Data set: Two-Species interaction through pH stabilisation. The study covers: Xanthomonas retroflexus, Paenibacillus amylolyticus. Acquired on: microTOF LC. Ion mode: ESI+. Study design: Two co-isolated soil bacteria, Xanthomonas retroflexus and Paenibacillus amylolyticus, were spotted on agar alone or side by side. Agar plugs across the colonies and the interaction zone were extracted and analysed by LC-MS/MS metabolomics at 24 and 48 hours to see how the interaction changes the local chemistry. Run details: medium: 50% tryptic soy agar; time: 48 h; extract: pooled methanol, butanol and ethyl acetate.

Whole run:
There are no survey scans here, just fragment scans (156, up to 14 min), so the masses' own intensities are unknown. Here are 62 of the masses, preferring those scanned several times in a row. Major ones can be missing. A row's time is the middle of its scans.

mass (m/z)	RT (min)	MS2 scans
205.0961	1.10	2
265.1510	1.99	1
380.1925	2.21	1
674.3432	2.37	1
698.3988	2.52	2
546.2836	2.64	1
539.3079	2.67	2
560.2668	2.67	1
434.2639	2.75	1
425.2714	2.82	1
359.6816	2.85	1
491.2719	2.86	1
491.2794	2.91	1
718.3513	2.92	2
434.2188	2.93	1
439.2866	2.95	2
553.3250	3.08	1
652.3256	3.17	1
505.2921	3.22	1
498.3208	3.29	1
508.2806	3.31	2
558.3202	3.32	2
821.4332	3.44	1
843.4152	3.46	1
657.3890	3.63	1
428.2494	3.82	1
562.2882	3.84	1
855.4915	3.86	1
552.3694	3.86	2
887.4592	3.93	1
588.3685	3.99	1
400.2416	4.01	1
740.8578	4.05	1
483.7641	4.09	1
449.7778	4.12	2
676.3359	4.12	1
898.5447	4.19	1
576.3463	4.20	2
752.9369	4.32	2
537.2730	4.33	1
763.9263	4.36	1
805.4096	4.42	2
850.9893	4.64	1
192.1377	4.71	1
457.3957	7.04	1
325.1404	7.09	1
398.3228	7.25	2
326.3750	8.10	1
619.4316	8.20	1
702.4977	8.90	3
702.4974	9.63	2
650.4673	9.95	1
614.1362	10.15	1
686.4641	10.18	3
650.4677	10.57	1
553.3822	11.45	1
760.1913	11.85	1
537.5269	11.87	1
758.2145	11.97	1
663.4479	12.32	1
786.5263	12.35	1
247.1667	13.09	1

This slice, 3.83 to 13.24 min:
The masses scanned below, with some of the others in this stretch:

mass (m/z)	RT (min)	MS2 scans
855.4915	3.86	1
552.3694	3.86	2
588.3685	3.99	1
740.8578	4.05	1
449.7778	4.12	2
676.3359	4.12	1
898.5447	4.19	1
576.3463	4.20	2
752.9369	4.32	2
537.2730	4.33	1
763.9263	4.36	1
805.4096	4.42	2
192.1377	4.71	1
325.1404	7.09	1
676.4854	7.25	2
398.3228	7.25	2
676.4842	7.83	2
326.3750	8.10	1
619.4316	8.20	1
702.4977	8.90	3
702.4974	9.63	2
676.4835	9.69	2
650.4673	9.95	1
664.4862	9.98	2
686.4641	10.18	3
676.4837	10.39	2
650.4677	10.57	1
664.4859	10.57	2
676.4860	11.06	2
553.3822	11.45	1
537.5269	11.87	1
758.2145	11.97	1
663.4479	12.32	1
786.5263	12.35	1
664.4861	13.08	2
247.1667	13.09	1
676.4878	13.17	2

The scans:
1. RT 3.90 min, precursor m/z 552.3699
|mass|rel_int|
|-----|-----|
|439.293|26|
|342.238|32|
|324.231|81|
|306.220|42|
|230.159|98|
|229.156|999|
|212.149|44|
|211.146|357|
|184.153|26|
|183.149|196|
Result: Likely formula C28H49N5O6 ([M+H]+, ion C28H50N5O6+). (p = 0.93).
Structure candidates for C28H49N5O6 [M+H]+, most likely first:
- 0.15 CCC(C)C(N)C(=O)N1CCCC1C(=O)NC(C(=O)N1CCCC1C(=O)NC(C(=O)O)C(C)CC)C(C)CC (in silico)
- 0.07 CC(C)CC(N)C(=O)N1CCCC1C(=O)NC(CC(C)C)C(=O)N1CCCC1C(=O)NC(CC(C)C)C(=O)O
- 0.78 other
Peak formulas, by exact mass:
- 183.149: C10H19N2O+
- 211.146: C11H19N2O2+
- 229.156: C11H21N2O3+
- 306.220: C17H28N3O2+
- 324.231: C17H30N3O3+

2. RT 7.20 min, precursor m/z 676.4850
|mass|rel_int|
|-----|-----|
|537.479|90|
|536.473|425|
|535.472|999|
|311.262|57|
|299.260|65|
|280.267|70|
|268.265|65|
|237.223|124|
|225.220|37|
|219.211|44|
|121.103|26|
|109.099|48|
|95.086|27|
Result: Likely formula C36H70NO8P ([M+H]+, ion C36H71NO8P+). (p = 0.99).
Peak formulas, by exact mass:
- 219.211: C16H27+
- 237.223: C16H29O+
- 268.265: C17H34NO+
- 280.267: C18H34NO+
- 299.260: C18H35O3+
- 311.262: C19H35O3+
- 535.472: C34H63O4+

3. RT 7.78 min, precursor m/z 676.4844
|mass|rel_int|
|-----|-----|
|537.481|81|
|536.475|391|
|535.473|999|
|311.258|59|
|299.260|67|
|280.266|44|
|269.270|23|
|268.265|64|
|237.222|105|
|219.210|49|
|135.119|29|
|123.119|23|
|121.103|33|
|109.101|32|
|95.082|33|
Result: Ion formula C36H71NO8P+; adduct and structure open. (p = 1.00).
Peak formulas, by exact mass:
- 219.210: C16H27+
- 237.222: C16H29O+
- 268.265: C17H34NO+
- 280.266: C18H34NO+
- 299.260: C18H35O3+
- 311.258: C19H35O3+
- 535.473: C34H63O4+

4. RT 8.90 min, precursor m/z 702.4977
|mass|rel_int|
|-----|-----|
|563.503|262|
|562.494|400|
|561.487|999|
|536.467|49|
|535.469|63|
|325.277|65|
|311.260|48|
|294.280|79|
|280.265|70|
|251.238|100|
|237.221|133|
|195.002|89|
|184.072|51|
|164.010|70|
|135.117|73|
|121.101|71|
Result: Likely formula C38H72NO8P ([M+H]+, ion C38H73NO8P+). (p = 0.97). Likely class: Glycerophospholipids.
Peak formulas, by exact mass:
- 121.101: C9H13+
- 135.117: C10H15+
- 164.010: C4H7NO4P+
- 237.221: C16H29O+
- 251.238: C17H31O+
- 280.265: C18H34NO+
- 294.280: C19H36NO+
- 311.260: C19H35O3+
- 325.277: C20H37O3+
- 561.487: C36H65O4+

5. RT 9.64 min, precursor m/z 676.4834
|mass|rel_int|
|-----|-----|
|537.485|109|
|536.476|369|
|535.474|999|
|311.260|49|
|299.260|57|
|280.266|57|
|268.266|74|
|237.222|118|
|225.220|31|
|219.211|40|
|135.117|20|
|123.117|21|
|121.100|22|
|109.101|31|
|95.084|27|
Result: Ion formula C36H71NO8P+; adduct and structure open. (p = 1.00).
Peak formulas, by exact mass:
- 237.222: C16H29O+
- 268.266: C17H34NO+
- 280.266: C18H34NO+
- 299.260: C18H35O3+
- 311.260: C19H35O3+
- 535.474: C34H63O4+

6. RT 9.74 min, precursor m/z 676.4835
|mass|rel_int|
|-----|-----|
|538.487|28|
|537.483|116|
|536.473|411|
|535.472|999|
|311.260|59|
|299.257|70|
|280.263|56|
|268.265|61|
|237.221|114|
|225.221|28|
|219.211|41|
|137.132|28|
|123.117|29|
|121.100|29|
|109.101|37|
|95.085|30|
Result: Likely formula C36H70NO8P ([M+H]+, ion C36H71NO8P+). (p = 0.98). Likely class: Glycerophospholipids.
Peak formulas, by exact mass:
- 219.211: C16H27+
- 237.221: C16H29O+
- 268.265: C17H34NO+
- 280.263: C18H34NO+
- 299.257: C18H35O3+
- 311.260: C19H35O3+
- 535.472: C34H63O4+

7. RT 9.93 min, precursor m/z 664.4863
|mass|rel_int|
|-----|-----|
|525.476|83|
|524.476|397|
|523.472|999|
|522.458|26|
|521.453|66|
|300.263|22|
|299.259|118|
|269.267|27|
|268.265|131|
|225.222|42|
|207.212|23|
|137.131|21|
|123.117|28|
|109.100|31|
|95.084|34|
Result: Likely formula C35H70NO8P ([M+H]+, ion C35H71NO8P+). (p = 1.00).
Peak formulas, by exact mass:
- 225.222: C15H29O+
- 268.265: C17H34NO+
- 299.259: C18H35O3+
- 523.472: C33H63O4+

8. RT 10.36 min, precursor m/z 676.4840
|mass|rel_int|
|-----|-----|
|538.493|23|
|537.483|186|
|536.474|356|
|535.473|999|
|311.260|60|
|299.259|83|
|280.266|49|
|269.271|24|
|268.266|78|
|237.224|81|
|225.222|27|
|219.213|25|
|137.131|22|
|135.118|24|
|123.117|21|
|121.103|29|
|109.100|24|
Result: Ion formula C36H71NO8P+; adduct and structure open. (p = 1.00). Likely class: Glycerophospholipids.
Peak formulas, by exact mass:
- 237.224: C16H29O+
- 268.266: C17H34NO+
- 280.266: C18H34NO+
- 299.259: C18H35O3+
- 311.260: C19H35O3+
- 535.473: C34H63O4+

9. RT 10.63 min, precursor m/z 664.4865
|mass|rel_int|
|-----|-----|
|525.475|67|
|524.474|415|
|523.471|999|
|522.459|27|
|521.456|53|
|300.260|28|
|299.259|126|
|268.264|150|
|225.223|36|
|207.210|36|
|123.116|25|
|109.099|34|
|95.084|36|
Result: Lipid PE 30:0 (C35H70NO8P, [M+H]+); chains and positions are not fixed. (p = 1.00).
Peak formulas, by exact mass:
- 268.264: C17H34NO+
- 299.259: C18H35O3+

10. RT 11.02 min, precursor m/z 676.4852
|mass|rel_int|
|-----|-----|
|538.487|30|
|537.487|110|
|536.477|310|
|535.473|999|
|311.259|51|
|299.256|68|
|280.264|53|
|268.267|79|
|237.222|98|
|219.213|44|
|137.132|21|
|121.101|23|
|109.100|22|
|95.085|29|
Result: Ion formula C36H71NO8P+; adduct and structure open. (p = 1.00).
Peak formulas, by exact mass:
- 219.213: C16H27+
- 237.222: C16H29O+
- 268.267: C17H34NO+
- 280.264: C18H34NO+
- 299.256: C18H35O3+
- 311.259: C19H35O3+
- 535.473: C34H63O4+

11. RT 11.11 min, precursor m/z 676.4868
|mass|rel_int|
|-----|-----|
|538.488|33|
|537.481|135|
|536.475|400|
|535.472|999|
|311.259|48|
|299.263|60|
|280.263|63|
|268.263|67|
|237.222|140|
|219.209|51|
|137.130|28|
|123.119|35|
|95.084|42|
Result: Ion formula C36H71NO8P+; adduct and structure open. (p = 1.00). Likely class: Glycerophospholipids.
Peak formulas, by exact mass:
- 237.222: C16H29O+
- 268.263: C17H34NO+
- 280.263: C18H34NO+
- 311.259: C19H35O3+
- 535.472: C34H63O4+

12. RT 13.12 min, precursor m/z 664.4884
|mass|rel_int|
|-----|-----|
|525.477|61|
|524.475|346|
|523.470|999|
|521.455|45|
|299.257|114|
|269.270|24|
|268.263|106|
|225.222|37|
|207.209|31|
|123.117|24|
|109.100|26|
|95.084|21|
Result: Lipid PE 30:0 (C35H70NO8P, [M+H]+); chains and positions are not fixed. (p = 1.00).
Peak formulas, by exact mass:
- 268.263: C17H34NO+
- 299.257: C18H35O3+

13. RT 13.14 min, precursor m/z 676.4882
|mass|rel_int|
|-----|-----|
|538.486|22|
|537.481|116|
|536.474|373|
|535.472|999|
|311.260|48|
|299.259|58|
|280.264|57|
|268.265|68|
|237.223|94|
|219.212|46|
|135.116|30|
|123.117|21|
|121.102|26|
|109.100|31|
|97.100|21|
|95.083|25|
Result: Likely formula C36H70NO8P ([M+H]+, ion C36H71NO8P+). (p = 0.98).
Peak formulas, by exact mass:
- 219.212: C16H27+
- 237.223: C16H29O+
- 268.265: C17H34NO+
- 280.264: C18H34NO+
- 299.259: C18H35O3+
- 311.260: C19H35O3+
- 535.472: C34H63O4+

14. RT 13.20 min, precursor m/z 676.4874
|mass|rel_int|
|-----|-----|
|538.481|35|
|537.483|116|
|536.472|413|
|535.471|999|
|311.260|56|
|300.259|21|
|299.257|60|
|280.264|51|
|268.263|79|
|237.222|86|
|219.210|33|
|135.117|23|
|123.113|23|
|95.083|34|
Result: Likely formula C36H70NO8P ([M+H]+, ion C36H71NO8P+). (p = 0.98).
Peak formulas, by exact mass:
- 237.222: C16H29O+
- 268.263: C17H34NO+
- 280.264: C18H34NO+
- 299.257: C18H35O3+
- 311.260: C19H35O3+

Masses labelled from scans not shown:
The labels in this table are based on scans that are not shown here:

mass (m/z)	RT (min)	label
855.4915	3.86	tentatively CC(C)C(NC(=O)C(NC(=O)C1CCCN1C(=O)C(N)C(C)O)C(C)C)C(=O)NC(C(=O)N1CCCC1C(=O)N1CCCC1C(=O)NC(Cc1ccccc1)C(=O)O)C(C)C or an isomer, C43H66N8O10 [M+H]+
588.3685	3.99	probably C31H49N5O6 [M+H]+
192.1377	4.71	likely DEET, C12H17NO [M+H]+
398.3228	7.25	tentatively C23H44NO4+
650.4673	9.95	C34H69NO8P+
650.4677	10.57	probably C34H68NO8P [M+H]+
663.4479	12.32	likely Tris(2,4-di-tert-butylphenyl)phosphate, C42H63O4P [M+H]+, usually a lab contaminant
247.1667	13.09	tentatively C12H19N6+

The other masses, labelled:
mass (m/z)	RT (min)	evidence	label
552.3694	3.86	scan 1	probably C28H49N5O6 [M+H]+
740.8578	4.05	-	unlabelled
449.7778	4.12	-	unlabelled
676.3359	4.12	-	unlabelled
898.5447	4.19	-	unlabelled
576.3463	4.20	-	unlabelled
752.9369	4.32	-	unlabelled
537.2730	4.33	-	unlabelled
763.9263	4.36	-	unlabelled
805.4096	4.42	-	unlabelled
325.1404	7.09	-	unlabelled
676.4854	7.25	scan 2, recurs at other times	probably C36H70NO8P [M+H]+ (perhaps background, or a peak's tail)
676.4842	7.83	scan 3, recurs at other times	C36H71NO8P+ (perhaps background, or a peak's tail)
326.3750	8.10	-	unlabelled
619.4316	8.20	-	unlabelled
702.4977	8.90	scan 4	probably C38H72NO8P [M+H]+
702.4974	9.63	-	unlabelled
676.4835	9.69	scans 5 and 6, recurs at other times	probably C36H70NO8P [M+H]+ (perhaps background, or a peak's tail)
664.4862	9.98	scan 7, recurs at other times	probably C35H70NO8P [M+H]+ (perhaps background, or a peak's tail)
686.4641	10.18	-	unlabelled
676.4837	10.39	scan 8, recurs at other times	C36H71NO8P+ (perhaps background, or a peak's tail)
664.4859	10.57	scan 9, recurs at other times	PE 30:0, C35H70NO8P [M+H]+ (perhaps background, or a peak's tail)
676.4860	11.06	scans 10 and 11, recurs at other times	C36H71NO8P+ (perhaps background, or a peak's tail)
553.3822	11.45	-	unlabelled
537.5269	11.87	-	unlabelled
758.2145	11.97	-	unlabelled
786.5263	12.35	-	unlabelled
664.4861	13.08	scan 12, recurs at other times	PE 30:0, C35H70NO8P [M+H]+ (perhaps background, or a peak's tail)
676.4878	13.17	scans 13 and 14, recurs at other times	probably C36H70NO8P [M+H]+ (perhaps background, or a peak's tail)